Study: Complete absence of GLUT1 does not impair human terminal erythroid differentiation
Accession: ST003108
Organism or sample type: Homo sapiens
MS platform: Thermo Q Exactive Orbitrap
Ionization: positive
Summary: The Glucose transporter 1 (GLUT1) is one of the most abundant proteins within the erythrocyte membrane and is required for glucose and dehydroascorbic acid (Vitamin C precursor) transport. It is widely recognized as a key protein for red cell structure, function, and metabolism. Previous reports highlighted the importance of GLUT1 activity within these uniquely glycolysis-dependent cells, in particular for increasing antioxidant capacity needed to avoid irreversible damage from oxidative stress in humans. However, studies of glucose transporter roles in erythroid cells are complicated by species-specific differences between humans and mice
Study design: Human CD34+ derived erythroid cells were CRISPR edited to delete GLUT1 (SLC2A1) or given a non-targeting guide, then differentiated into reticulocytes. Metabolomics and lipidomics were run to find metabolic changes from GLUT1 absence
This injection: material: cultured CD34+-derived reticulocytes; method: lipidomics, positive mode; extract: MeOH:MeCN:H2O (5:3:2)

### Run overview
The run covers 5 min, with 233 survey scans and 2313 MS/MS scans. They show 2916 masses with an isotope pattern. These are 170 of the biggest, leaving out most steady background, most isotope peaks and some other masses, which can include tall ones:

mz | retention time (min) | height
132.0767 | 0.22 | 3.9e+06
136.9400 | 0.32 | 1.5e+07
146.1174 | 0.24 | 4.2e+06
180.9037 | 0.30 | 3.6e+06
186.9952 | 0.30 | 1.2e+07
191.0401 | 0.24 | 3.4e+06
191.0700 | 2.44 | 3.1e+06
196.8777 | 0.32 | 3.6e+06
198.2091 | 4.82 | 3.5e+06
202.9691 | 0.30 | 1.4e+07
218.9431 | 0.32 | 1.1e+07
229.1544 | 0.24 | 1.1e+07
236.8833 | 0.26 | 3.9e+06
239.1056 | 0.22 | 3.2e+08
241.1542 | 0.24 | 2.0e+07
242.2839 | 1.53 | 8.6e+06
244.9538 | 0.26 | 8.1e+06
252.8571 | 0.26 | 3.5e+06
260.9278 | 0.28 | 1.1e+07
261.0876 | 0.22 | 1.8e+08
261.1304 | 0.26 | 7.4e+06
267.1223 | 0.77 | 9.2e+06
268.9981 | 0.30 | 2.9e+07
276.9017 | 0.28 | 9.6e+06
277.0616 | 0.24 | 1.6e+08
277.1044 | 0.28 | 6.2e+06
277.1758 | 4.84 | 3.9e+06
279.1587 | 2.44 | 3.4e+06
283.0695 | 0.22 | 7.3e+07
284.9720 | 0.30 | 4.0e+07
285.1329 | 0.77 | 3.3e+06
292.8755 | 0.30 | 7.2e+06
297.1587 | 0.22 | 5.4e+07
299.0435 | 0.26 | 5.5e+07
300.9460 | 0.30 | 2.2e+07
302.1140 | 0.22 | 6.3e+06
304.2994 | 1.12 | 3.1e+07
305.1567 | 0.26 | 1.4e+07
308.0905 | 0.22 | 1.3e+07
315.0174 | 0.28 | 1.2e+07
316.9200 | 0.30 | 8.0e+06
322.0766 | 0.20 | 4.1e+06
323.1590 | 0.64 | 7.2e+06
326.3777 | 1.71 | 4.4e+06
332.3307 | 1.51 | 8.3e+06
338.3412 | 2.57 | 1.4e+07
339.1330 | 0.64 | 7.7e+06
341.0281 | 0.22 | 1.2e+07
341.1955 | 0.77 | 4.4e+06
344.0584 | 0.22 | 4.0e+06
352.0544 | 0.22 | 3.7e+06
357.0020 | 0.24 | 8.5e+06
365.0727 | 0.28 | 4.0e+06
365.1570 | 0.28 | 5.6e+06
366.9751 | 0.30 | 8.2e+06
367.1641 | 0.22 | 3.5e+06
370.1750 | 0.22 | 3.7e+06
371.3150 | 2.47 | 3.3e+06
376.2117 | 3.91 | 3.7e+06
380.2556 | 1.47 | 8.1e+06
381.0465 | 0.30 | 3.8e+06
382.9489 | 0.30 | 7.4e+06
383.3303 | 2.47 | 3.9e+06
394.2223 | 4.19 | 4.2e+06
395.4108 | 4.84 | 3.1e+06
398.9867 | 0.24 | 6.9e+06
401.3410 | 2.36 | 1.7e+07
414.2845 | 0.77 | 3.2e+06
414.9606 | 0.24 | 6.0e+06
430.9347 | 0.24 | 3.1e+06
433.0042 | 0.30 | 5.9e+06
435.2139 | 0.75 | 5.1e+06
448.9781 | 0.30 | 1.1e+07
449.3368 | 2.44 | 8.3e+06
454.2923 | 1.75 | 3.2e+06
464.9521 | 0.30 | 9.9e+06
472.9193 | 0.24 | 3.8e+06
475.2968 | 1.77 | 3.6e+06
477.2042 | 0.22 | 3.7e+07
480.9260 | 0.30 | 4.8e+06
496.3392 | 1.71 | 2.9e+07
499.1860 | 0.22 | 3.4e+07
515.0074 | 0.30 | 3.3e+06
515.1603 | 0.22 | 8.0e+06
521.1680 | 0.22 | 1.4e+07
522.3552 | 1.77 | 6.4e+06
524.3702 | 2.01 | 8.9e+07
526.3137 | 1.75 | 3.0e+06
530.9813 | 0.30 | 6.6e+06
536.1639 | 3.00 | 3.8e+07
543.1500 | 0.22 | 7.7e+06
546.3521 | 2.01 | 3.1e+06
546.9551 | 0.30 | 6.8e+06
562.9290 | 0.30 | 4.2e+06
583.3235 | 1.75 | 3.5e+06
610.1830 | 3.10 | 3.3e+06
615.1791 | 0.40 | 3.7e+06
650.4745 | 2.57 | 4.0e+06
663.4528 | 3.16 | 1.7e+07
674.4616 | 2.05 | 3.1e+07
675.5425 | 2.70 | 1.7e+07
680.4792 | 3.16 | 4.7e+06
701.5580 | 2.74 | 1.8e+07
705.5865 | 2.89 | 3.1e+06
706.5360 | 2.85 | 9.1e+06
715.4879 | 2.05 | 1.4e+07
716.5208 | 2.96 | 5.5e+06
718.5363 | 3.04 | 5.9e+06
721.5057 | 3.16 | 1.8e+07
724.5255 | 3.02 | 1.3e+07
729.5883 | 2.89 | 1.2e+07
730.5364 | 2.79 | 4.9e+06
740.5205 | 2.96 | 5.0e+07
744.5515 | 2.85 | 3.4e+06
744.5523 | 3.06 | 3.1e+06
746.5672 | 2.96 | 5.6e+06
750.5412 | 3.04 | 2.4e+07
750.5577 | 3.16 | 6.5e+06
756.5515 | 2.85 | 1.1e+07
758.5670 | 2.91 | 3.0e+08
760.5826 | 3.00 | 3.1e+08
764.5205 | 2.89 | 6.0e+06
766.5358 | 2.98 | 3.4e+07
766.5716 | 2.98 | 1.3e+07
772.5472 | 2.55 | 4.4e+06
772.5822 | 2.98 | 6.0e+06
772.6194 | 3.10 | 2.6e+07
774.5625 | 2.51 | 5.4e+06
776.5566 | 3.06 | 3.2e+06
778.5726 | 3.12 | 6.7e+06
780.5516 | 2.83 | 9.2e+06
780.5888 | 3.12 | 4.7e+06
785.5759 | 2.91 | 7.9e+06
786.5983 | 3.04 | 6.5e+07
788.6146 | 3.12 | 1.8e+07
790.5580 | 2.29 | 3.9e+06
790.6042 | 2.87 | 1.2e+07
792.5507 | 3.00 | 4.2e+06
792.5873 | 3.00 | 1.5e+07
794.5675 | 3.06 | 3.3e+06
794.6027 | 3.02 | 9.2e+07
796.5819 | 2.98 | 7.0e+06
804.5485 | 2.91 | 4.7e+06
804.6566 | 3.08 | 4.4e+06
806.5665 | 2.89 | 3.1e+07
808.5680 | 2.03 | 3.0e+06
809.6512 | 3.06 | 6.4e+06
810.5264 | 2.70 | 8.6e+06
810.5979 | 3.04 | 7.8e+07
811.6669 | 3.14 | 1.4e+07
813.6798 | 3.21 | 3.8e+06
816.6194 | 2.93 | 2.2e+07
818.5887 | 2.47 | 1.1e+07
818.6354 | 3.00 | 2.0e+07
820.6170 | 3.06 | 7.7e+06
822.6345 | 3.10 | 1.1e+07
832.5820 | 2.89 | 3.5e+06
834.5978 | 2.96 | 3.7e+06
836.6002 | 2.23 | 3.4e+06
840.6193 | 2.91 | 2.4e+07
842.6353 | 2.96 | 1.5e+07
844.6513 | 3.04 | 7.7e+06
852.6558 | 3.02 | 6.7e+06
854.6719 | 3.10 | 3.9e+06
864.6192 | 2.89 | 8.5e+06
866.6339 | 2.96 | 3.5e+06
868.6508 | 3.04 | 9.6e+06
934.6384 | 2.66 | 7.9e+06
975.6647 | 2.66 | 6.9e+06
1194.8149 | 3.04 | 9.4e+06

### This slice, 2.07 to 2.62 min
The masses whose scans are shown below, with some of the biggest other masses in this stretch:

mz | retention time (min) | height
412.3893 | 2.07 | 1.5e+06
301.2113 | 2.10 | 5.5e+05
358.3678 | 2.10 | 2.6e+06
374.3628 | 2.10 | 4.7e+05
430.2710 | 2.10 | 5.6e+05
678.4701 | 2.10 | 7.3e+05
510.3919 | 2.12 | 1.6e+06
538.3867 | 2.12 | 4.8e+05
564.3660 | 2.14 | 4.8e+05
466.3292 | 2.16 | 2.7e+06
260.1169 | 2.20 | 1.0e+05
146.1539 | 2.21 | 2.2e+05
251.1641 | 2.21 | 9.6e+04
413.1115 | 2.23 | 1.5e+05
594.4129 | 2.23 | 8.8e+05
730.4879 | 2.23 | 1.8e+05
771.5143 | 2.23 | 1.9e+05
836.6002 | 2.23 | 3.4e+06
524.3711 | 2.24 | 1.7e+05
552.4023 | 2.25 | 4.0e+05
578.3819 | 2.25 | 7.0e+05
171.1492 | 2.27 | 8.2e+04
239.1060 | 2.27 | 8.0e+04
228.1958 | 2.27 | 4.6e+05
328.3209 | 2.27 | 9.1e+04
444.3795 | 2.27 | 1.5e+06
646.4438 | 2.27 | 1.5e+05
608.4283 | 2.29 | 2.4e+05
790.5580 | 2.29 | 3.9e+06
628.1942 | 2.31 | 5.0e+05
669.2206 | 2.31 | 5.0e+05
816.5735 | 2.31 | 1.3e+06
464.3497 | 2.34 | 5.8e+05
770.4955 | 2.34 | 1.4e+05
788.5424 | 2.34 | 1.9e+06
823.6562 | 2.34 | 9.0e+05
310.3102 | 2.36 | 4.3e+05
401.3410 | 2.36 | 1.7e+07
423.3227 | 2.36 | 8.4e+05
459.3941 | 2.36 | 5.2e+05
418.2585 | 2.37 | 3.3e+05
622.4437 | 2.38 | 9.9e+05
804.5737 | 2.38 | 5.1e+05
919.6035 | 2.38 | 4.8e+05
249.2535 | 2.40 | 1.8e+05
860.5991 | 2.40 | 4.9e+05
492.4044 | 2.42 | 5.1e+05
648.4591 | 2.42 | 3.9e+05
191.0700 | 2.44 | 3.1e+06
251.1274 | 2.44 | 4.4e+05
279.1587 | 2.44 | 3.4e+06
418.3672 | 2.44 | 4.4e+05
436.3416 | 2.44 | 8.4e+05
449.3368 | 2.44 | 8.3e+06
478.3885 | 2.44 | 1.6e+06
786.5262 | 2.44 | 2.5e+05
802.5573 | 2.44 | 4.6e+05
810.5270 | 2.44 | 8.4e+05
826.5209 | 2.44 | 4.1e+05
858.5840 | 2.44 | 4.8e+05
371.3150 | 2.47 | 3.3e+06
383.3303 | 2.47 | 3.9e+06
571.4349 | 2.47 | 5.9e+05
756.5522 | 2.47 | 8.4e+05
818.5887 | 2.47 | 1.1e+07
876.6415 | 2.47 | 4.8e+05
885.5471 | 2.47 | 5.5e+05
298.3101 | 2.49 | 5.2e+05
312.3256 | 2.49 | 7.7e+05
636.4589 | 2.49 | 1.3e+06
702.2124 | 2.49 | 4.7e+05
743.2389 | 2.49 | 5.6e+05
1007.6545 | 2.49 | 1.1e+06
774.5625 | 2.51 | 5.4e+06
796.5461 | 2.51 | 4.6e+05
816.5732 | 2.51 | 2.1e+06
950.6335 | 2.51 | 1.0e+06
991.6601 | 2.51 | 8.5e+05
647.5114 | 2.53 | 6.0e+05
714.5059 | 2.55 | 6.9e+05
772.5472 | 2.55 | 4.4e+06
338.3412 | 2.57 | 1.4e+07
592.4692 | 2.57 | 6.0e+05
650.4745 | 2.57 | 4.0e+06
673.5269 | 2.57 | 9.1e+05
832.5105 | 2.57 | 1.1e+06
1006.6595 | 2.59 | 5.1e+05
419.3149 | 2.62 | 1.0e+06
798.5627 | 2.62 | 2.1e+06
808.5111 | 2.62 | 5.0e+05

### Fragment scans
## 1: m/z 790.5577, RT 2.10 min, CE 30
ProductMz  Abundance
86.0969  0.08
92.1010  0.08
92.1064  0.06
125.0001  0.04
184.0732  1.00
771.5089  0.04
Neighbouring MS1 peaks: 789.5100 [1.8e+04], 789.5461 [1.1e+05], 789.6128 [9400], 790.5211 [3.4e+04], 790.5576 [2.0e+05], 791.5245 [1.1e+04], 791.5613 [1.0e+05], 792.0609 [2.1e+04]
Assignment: Ion C42H81NO10P+, likely [M+H]+ of C42H80NO10P; structure open. Confidence 0.92.
Fragment ions:
- m/z 184.0732 C5H15NO4P+
- m/z 125.0001 C2H6O4P+
- m/z 86.0969 C5H12N+

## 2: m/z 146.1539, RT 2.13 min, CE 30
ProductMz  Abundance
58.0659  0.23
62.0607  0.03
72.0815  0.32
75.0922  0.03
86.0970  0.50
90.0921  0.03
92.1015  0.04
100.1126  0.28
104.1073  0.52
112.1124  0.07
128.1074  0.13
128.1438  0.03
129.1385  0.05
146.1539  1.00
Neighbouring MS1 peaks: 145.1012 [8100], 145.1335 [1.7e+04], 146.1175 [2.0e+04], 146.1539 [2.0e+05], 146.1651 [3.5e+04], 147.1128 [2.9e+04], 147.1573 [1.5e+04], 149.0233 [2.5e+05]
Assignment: Ion C8H20NO+, likely [M+H]+ of C8H19NO; structure open. Confidence 0.89.
Fragment ions:
- m/z 146.1539 C8H20NO+ (precursor)
- m/z 128.1438 C8H18N+ (H2O lost)
- m/z 112.1124 C7H14N+
- m/z 104.1073 C5H14NO+ (C3H6 lost)
- m/z 100.1126 C6H14N+ (C2H6O lost)
- m/z 90.0921 C4H12NO+ (C4H8 lost)
- m/z 86.0970 C5H12N+ (C3H8O lost)
- m/z 72.0815 C4H10N+ (C4H10O lost)
- m/z 62.0607 C2H8NO+ (C6H12 lost)
- m/z 58.0659 C3H8N+ (C5H12O lost)
Candidates for C8H19NO [M+H]+, with the chance of each:
- N-ethyl-N-propylpropan-1-amine oxide, CCC[N+]([O-])(CC)CCC 0.31
- CCCC[N+](C)([O-])CCC (in silico) 0.06
- something else 0.63

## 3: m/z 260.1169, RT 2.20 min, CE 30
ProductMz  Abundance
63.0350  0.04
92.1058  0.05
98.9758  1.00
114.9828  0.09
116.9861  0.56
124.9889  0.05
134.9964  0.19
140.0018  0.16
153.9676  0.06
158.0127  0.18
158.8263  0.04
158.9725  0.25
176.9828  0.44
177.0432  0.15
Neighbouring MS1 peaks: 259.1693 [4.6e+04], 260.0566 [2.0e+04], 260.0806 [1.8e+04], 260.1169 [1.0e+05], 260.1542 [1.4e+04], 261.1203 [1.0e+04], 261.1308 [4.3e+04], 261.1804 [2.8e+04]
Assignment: Probably not a sample metabolite as such: calcium adduct ion, CaC10H22NO4+. Confidence 0.93.

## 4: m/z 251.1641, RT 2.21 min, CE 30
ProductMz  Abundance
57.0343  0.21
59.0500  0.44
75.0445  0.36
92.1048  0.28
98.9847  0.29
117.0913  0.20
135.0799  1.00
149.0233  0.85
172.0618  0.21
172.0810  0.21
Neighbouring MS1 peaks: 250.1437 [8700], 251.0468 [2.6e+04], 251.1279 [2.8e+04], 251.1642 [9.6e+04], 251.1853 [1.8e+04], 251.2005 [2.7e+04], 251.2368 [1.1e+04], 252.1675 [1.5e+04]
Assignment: Composition C15H23O3+; not identified further. A better scan would help confirm this. Confidence 0.96. The spectrum may be mixed.
Fragment ions:
- m/z 135.0799 C9H11O+
- m/z 117.0913 C6H13O2+
- m/z 75.0445 C3H7O2+
- m/z 59.0500 C3H7O+
- m/z 57.0343 C3H5O+
Candidates for C15H22O3 [M+H]+, with the chance of each:
- Gemfibrozil, Cc1ccc(C)c(OCCCC(C)(C)C(=O)O)c1 0.13
- something else 0.87

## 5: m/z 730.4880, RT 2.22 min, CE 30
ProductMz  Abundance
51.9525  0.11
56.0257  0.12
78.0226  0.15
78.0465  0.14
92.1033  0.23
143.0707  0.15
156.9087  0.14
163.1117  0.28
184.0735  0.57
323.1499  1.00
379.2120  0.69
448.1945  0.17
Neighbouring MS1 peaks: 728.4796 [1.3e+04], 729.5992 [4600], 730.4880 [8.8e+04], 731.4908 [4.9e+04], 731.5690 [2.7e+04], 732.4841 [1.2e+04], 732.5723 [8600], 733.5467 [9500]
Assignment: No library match. Formula candidates: C42H68NO9+, score 0.56; C35H73NO12P+, score 0.18. The first would be C42H67NO9 as [M+H]+. If C42H68NO9+: fragment formulas: 379.2120 C21H31O6+, 323.1499 C17H23O6+, 163.1117 C11H15O+, 143.0707 C7H11O3+.

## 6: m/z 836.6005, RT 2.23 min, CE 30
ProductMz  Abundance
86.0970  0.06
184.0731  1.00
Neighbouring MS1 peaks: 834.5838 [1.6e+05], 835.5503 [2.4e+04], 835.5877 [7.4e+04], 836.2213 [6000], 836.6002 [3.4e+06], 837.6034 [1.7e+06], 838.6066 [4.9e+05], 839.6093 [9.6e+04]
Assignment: Tentative composition C44H87NO11P+. This ion alone may not settle the call. Confidence 0.80.
Fragment ions:
- m/z 184.0731 C5H15NO4P+
- m/z 86.0970 C5H12N+

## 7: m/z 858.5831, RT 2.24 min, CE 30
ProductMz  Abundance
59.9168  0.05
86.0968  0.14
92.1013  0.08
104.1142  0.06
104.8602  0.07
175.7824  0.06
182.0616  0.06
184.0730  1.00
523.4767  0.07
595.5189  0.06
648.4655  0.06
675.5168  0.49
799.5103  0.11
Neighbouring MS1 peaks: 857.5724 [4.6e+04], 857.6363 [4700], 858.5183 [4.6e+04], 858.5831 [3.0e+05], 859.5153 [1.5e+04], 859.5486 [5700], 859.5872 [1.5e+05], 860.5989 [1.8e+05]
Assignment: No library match. No confident formula. Losses from the precursor: C3H9N to 799.5103.

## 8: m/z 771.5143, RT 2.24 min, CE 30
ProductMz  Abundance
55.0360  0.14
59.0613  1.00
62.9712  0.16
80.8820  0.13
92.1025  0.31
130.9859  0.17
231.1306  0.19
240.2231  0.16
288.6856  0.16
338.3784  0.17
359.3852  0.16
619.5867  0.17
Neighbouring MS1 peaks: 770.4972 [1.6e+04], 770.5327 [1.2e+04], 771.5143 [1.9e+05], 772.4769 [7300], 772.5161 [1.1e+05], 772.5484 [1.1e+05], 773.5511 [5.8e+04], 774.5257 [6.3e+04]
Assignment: Tentative composition C44H71N2O9+. This ion alone may not settle the call. Much of the strong signal is not assigned to this ion.

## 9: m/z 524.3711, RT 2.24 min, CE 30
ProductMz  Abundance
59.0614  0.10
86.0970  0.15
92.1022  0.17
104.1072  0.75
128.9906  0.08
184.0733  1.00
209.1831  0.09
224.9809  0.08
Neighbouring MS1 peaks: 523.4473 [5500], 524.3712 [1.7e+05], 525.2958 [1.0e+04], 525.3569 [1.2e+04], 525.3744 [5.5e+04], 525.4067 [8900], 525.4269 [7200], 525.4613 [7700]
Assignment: Fragments are those of a lysophosphatidylcholine. Mass fits LPC 18:0, C26H54NO7P, as [M+H]+.
Fragment ions:
- m/z 184.0733 C5H15NO4P+
- m/z 104.1072 C5H14NO+
- m/z 86.0970 C5H12N+

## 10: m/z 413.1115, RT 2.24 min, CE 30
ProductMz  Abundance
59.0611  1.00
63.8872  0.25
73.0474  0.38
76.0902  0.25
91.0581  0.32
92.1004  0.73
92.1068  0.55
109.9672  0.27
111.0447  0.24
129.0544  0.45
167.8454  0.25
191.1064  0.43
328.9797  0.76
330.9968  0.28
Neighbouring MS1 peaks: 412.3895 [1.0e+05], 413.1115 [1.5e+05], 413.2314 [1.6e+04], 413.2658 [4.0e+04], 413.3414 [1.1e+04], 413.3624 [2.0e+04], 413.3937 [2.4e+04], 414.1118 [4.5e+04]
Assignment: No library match. No confident formula.

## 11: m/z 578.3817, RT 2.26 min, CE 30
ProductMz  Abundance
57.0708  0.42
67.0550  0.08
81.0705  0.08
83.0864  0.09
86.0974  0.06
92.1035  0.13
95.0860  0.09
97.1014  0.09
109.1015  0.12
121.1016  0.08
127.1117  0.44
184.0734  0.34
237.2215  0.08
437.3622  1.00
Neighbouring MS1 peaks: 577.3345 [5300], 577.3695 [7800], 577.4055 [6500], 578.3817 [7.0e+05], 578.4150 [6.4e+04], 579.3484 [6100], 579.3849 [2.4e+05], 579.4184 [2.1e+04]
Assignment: Composition C29H57NO8P+; not identified further. Confidence 1.00.
Fragment ions:
- m/z 437.3622 C27H49O4+
- m/z 237.2215 C16H29O+
- m/z 184.0734 C5H15NO4P+
- m/z 127.1117 C8H15O+
- m/z 121.1016 C9H13+
- m/z 109.1015 C8H13+
- m/z 97.1014 C7H13+
- m/z 95.0860 C7H11+
- m/z 86.0974 C5H12N+
- m/z 83.0864 C6H11+
- m/z 81.0705 C6H9+
- m/z 67.0550 C5H7+
- m/z 57.0708 C4H9+

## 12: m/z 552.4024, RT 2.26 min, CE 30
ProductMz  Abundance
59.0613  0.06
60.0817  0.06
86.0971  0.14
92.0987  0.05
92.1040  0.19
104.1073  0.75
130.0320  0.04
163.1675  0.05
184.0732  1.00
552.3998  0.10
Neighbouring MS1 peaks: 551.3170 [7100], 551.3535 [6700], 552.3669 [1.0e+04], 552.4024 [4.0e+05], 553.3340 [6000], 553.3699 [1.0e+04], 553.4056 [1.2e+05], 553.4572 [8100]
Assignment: Level 3: LPC 20:0 | C28H58NO7P | [M+H]+. Branching and the place of the chain on the backbone are not determined.
Fragment ions:
- m/z 552.3998 C28H59NO7P+ (precursor)
- m/z 184.0732 C5H15NO4P+
- m/z 104.1073 C5H14NO+
- m/z 86.0971 C5H12N+
- m/z 60.0817 C3H10N+

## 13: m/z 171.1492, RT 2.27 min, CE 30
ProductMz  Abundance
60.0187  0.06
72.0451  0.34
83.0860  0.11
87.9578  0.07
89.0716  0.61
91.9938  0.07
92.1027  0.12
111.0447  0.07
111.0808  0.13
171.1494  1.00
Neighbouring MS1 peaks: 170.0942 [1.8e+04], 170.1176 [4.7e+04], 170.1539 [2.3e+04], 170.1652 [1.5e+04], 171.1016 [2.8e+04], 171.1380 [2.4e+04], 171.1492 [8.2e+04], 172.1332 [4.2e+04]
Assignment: [M+H]+ of C9H18N2O; a weak lead is 3-Cyclohexyl-1,1-dimethylurea, CN(C)C(=O)NC1CCCCC1 or something close to it. Confidence 0.55.
Fragment ions:
- m/z 171.1494 C9H19N2O+ (precursor)
- m/z 111.0808 C7H11O+ (C2H8N2 lost)
- m/z 89.0716 C3H9N2O+ (C6H10 lost)
- m/z 83.0860 C6H11+ (C3H8N2O lost)
- m/z 72.0451 C3H6NO+ (C6H13N lost)
Candidates for C9H18N2O [M+H]+, with the chance of each:
- 3-Cyclohexyl-1,1-dimethylurea, CN(C)C(=O)NC1CCCCC1 0.32
- something else 0.68

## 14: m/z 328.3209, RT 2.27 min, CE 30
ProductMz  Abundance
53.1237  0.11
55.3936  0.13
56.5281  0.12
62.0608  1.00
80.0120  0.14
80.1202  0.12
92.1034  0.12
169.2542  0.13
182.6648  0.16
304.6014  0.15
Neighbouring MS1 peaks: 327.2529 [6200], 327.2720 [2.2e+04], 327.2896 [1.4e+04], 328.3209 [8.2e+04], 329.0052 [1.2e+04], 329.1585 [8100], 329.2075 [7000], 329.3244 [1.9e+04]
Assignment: [M+H]+ of C20H41NO2; probably NAE 18:0, CCCCCCCCCCCCCCCCCC(=O)NCCO or a near isomer.

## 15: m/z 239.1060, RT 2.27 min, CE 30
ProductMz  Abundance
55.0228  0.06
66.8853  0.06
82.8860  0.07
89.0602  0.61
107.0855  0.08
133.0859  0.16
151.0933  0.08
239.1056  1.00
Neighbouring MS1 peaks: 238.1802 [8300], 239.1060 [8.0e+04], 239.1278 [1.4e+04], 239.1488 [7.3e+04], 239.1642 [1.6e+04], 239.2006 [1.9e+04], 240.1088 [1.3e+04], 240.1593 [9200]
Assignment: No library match. Formula candidates: C8H19N2O4S+, score 0.19. The spectrum may be mixed.

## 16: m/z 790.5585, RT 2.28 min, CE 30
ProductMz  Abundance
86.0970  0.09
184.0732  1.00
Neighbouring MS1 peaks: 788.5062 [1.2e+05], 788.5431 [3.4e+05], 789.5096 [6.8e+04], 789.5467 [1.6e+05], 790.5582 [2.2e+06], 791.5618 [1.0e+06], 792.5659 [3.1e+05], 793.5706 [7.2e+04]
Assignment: Tentatively the lipid PC 34:2;O2 (C42H80NO10P, [M+H]+). Confidence 0.63.
Fragment ions:
- m/z 184.0732 C5H15NO4P+
- m/z 86.0970 C5H12N+

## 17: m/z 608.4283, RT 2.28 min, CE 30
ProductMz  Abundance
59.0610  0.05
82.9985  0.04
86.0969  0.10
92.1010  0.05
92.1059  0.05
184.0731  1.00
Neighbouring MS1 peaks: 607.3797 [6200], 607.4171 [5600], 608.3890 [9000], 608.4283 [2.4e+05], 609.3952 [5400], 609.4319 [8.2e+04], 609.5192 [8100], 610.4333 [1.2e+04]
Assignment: [M+H]+ of PC 23:0, C31H62NO8P. Confidence 0.98.
Fragment ions:
- m/z 184.0731 C5H15NO4P+
- m/z 86.0969 C5H12N+

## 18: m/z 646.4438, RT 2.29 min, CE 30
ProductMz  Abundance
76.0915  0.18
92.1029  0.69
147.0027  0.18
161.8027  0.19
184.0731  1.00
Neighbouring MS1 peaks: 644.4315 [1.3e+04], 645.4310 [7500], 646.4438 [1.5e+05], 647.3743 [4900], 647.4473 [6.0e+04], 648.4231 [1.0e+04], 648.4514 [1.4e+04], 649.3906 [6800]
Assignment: Level 3: PC 26:2 | C34H64NO8P | [M+H]+.
Fragment ions:
- m/z 184.0731 C5H15NO4P+

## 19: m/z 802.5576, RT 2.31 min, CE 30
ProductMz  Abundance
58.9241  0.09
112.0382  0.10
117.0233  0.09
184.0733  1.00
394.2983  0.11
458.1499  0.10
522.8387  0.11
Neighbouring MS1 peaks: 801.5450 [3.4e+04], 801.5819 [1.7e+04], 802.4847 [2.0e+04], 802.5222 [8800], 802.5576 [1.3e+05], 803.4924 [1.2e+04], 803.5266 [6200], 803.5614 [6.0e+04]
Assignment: Tentative composition C43H81NO10P+. Confidence 0.73.
Fragment ions:
- m/z 184.0733 C5H15NO4P+

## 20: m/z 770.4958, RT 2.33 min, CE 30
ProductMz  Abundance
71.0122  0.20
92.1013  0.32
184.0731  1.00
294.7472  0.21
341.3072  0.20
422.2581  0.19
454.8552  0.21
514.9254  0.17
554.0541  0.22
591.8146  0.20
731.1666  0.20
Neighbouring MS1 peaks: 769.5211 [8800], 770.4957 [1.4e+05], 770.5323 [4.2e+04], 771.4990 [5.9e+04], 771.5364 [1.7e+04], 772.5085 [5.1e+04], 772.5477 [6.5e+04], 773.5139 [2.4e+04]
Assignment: Tentatively the lipid PS 35:4 (C41H72NO10P, [M+H]+). Confidence 0.57.
Fragment ions:
- m/z 422.2581 C24H39O4P+•
- m/z 341.3072 C21H41O3+
- m/z 184.0731 C5H15NO4P+
- m/z 71.0122 C3H3O2+

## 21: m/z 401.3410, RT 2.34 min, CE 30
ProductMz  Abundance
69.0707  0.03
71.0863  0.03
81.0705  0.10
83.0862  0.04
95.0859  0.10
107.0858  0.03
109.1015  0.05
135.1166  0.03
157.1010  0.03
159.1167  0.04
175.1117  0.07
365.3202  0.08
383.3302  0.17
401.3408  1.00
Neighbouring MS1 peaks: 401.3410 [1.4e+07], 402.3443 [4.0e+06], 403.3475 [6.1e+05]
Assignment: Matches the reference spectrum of 7-Oxocholesterol. Formula C27H44O2, ion [M+H]+, structure C1(O)CCC2(C)C(=CC(=O)C3C2CCC2(C)C(C(C)CCCC(C)C)CCC32)C1.
Fragment ions:
- m/z 401.3408 C27H45O2+ (precursor)
- m/z 365.3202 C27H41+ (2 H2O lost)
- m/z 175.1117 C12H15O+
- m/z 159.1167 C12H15+
- m/z 157.1010 C12H13+
- m/z 135.1166 C10H15+
- m/z 109.1015 C8H13+
- m/z 107.0858 C8H11+
- m/z 95.0859 C7H11+
- m/z 83.0862 C6H11+
- m/z 81.0705 C6H9+
- m/z 69.0707 C5H9+

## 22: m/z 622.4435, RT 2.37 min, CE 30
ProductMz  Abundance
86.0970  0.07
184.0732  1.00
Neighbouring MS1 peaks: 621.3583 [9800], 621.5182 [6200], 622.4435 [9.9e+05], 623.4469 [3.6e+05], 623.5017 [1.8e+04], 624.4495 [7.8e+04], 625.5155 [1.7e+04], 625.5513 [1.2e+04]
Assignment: Composition C32H65NO8P+; not identified further. Confidence 1.00.
Fragment ions:
- m/z 184.0732 C5H15NO4P+
- m/z 86.0970 C5H12N+

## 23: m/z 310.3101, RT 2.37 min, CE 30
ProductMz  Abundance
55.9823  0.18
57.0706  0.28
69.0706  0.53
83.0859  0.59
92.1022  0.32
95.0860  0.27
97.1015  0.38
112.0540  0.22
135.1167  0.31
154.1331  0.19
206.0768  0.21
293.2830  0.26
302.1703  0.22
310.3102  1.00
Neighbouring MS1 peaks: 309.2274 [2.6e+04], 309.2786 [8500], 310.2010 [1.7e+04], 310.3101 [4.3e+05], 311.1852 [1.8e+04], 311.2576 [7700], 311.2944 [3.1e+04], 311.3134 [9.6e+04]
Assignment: Composition C20H40NO+; not identified further. Confidence 0.92.
Fragment ions:
- m/z 310.3102 C20H40NO+ (precursor)
- m/z 135.1167 C10H15+
- m/z 97.1015 C7H13+
- m/z 95.0860 C7H11+
- m/z 83.0859 C6H11+
- m/z 69.0706 C5H9+
- m/z 57.0706 C4H9+

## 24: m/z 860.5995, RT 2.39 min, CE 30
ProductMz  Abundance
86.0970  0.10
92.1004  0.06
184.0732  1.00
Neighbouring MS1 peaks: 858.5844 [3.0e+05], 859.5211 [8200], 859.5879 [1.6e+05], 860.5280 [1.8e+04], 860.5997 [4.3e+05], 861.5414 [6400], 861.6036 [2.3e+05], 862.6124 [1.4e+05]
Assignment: Tentative composition C46H87NO11P+. A better scan would help confirm this. Confidence 0.81.
Fragment ions:
- m/z 184.0732 C5H15NO4P+
- m/z 86.0970 C5H12N+

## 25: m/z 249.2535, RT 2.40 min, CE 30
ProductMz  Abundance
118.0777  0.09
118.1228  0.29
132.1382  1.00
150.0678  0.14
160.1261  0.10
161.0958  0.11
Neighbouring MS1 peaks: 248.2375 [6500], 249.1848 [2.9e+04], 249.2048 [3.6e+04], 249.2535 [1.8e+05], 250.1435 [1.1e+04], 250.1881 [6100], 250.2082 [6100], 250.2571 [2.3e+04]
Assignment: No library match. No confident formula.

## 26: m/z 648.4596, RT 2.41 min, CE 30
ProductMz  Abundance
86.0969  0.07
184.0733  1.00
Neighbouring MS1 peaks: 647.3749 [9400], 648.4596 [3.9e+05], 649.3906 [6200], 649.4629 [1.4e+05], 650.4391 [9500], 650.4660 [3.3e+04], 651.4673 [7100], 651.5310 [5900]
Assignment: phosphatidylcholine; PC 26:1; C34H66NO8P; [M+H]+. Only the total of carbons and double bonds is known.
Fragment ions:
- m/z 184.0733 C5H15NO4P+
- m/z 86.0969 C5H12N+

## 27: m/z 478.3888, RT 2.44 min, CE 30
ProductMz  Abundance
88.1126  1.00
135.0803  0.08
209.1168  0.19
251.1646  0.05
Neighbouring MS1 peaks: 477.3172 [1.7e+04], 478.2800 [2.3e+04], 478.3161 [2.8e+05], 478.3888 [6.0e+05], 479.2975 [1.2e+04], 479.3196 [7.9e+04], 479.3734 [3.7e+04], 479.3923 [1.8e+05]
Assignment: Tentative composition C29H52NO4+. Confidence 0.83.
Fragment ions:
- m/z 251.1646 C15H23O3+
- m/z 209.1168 C12H17O3+
- m/z 135.0803 C9H11O+
- m/z 88.1126 C5H14N+

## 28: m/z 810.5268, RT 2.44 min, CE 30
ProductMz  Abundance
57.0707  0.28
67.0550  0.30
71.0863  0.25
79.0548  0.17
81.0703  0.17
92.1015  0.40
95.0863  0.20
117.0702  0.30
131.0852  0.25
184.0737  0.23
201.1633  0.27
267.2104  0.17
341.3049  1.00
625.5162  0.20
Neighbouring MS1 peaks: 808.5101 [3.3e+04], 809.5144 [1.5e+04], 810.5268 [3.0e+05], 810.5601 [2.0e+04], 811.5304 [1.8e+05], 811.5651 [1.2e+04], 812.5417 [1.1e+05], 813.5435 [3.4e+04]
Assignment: Tentatively the lipid PS 38:5 (C44H76NO10P, [M+H]+). Confidence 0.55.
Fragment ions:
- m/z 341.3049 C21H41O3+
- m/z 267.2104 C20H27+
- m/z 184.0737 C5H15NO4P+
- m/z 131.0852 C10H11+
- m/z 117.0702 C9H9+
- m/z 95.0863 C7H11+
- m/z 81.0703 C6H9+
- m/z 79.0548 C6H7+
- m/z 71.0863 C5H11+
- m/z 67.0550 C5H7+
- m/z 57.0707 C4H9+

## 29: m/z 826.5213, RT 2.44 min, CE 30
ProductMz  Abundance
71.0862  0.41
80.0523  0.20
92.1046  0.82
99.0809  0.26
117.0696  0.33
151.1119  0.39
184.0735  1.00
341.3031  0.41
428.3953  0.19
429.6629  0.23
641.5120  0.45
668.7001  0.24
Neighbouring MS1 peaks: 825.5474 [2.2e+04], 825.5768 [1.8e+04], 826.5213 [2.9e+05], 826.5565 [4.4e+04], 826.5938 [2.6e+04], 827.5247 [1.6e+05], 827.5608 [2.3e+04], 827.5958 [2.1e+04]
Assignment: Tentative composition C44H77NO11P+.

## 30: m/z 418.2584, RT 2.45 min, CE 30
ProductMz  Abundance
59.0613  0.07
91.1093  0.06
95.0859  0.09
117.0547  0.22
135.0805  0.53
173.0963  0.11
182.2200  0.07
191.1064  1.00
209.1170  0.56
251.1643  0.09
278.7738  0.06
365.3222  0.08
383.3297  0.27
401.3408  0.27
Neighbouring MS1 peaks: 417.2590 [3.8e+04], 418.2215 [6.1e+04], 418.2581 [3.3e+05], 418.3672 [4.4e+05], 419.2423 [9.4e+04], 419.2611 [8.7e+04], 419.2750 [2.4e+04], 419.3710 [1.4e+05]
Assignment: Ion C24H36NO5+, likely [M+NH4]+ of C24H32O5; structure open. Confidence 0.95. Likely class: Benzene and substituted derivatives.
Fragment ions:
- m/z 251.1643 C15H23O3+
- m/z 209.1170 C12H17O3+
- m/z 191.1064 C12H15O2+
- m/z 173.0963 C12H13O+
- m/z 135.0805 C9H11O+
- m/z 117.0547 C5H9O3+
- m/z 95.0859 C7H11+
Candidates for C24H32O5 [M+NH4]+, with the chance of each:
- CCCOCC(O)COc1ccc(C(C)(C)c2ccc(OCC3CO3)cc2)cc1 0.27
- CC(C)OCC(O)COc1ccc(C(C)(C)c2ccc(OCC3CO3)cc2)cc1 (in silico) 0.16
- something else 0.57

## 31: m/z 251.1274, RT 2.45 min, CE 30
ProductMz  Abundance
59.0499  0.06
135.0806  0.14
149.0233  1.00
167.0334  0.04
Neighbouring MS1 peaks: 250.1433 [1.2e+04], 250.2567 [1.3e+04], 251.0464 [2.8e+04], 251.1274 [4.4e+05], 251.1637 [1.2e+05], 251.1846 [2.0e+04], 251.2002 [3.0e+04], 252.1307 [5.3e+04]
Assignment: Ion C14H19O4+, likely [M+H]+ of C14H18O4; structure open. Confidence 1.00. Likely class: Benzene and substituted derivatives.
Fragment ions:
- m/z 167.0334 C8H7O4+ (C6H12 lost)
- m/z 149.0233 C8H5O3+
- m/z 135.0806 C9H11O+
- m/z 59.0499 C3H7O+
Candidates for C14H18O4 [M+H]+, with the chance of each:
- Diisopropyl phthalate, CC(C)OC(=O)c1ccccc1C(=O)OC(C)C 0.17
- Dipropyl phthalate, CCCOC(=O)c1ccccc1C(=O)OCCC 0.07
- something else 0.76

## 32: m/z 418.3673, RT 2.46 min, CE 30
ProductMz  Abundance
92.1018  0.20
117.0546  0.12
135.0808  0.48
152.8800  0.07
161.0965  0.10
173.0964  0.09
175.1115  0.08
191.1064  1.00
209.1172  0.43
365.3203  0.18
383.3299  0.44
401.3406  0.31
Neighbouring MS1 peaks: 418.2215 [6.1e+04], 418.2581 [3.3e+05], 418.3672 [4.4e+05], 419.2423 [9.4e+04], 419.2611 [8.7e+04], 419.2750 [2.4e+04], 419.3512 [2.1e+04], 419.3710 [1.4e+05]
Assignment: Composition C27H48NO2+; not identified further. This ion alone may not settle the call. Confidence 0.97.
Fragment ions:
- m/z 365.3203 C27H41+ (2 H2O + NH3 lost)
- m/z 191.1064 C12H15O2+
- m/z 175.1115 C12H15O+
- m/z 173.0964 C12H13O+
- m/z 161.0965 C11H13O+
- m/z 135.0808 C9H11O+

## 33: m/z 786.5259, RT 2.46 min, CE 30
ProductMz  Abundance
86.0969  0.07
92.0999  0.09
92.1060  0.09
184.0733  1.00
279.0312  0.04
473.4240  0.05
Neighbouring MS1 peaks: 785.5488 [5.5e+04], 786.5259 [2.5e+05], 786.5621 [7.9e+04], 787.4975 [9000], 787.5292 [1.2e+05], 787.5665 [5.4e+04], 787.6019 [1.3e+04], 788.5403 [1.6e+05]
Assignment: Ion C42H77NO10P+, likely [M+H-H2O]+ of C42H78NO11P; structure open. A better scan would help confirm this. Confidence 0.70.
Fragment ions:
- m/z 184.0733 C5H15NO4P+
- m/z 86.0969 C5H12N+

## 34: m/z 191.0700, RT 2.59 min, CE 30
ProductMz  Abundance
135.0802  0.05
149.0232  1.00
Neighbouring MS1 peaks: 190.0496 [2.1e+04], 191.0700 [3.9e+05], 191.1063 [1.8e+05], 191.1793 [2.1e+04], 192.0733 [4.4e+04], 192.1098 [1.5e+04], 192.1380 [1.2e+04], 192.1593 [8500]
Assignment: Composition C11H11O3+; not identified further. Confidence 0.96.
Fragment ions:
- m/z 149.0232 C8H5O3+ (C3H6 lost)
- m/z 135.0802 C9H11O+ (C2O2 lost)
Candidates for C11H12O4 [M+H-H2O]+, with the chance of each:
- 2-propoxycarbonylbenzoic acid, CCCOC(=O)c1ccccc1C(=O)O 0.34
- something else 0.66

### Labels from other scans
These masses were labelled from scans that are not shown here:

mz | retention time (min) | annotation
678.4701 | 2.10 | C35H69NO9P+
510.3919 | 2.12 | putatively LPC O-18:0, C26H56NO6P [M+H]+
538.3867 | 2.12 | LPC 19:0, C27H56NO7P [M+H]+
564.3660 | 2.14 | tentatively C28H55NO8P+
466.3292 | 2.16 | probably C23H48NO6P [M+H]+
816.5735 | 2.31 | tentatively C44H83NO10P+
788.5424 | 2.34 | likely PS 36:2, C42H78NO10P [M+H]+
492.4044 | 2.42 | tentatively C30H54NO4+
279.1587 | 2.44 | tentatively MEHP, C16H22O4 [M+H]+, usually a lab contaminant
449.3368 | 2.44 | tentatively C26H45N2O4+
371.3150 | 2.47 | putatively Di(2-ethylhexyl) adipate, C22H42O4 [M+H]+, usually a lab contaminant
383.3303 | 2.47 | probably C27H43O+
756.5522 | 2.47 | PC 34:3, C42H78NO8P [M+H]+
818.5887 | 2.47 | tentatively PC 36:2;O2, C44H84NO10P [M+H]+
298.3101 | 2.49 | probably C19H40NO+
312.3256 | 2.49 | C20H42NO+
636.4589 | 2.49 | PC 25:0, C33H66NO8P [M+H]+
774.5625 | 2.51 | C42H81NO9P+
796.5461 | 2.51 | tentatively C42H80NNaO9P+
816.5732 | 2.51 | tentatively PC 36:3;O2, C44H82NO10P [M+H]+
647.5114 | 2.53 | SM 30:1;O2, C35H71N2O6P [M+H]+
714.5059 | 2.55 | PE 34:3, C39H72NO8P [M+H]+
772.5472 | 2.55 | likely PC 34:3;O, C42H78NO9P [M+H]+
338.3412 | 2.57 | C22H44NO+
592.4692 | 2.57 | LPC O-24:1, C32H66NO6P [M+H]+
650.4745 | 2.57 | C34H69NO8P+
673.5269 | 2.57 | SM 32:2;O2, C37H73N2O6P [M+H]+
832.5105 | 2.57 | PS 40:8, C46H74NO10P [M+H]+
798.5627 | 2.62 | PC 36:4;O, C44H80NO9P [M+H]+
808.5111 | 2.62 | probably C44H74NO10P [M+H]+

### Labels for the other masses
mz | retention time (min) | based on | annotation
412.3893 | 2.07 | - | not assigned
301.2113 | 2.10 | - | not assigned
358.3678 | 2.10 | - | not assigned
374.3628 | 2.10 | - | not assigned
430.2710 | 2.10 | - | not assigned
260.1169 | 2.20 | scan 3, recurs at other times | probably a calcium adduct ion (perhaps background, or a peak's tail)
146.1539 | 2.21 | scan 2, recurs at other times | probably C8H19NO [M+H]+ (perhaps background, or a peak's tail)
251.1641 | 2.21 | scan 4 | probably C15H23O3+ (the spectrum may be mixed)
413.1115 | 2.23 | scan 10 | not assigned
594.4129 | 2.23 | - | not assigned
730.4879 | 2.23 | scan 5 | not assigned
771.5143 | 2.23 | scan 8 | tentatively C44H71N2O9+ (the spectrum may be mixed)
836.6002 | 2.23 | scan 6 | tentatively C44H87NO11P+
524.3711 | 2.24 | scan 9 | LPC 18:0, C26H54NO7P [M+H]+
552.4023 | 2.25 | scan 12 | LPC 20:0, C28H58NO7P [M+H]+
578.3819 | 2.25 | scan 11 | C29H57NO8P+
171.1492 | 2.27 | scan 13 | tentatively 3-Cyclohexyl-1,1-dimethylurea or an isomer, C9H18N2O [M+H]+
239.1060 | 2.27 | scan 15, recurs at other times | not assigned (perhaps background, or a peak's tail)
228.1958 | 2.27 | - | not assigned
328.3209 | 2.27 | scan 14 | likely NAE 18:0 or an isomer, C20H41NO2 [M+H]+
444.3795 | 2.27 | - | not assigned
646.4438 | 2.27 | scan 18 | PC 26:2, C34H64NO8P [M+H]+
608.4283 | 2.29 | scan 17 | PC 23:0, C31H62NO8P [M+H]+
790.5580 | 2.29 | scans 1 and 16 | tentatively PC 34:2;O2, C42H80NO10P [M+H]+
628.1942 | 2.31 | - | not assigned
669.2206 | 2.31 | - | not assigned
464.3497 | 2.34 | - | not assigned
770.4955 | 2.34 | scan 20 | tentatively PS 35:4, C41H72NO10P [M+H]+
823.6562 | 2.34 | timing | probably [2M+Na]+ of the molecule that gives 401.3410 (putatively 7-Oxocholesterol)
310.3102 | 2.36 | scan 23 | C20H40NO+
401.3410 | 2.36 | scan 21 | putatively 7-Oxocholesterol, C27H44O2 [M+H]+
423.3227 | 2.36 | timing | probably [M+Na]+ of the molecule that gives 401.3410 (putatively 7-Oxocholesterol)
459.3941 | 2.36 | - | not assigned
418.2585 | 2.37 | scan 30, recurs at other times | probably C24H32O5 [M+NH4]+ (perhaps background, or a peak's tail)
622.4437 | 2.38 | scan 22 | C32H65NO8P+
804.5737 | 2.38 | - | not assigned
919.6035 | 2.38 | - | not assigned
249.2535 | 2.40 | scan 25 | not assigned
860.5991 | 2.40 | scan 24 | tentatively C46H87NO11P+
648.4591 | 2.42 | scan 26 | PC 26:1, C34H66NO8P [M+H]+
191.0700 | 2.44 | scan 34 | C11H11O3+
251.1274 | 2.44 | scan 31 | probably C14H18O4 [M+H]+
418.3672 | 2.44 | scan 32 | probably C27H48NO2+
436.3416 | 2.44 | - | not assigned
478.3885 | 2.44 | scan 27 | tentatively C29H52NO4+
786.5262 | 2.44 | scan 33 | probably C42H78NO11P [M+H-H2O]+
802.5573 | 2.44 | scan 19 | tentatively C43H81NO10P+
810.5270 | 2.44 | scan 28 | tentatively PS 38:5, C44H76NO10P [M+H]+
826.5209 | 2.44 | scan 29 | tentatively C44H77NO11P+
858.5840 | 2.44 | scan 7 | not assigned
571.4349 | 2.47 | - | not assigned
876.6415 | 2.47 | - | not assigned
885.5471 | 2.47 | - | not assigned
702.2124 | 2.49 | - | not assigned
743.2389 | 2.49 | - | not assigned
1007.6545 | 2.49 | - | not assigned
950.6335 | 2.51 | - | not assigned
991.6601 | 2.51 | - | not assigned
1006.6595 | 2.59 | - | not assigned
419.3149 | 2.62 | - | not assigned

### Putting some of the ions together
- At 2.36 min, 3 masses probably come from one molecule, putatively 7-Oxocholesterol (C27H44O2): 401.3410 [M+H]+, 423.3227 [M+Na]+ and 823.6562 [2M+Na]+.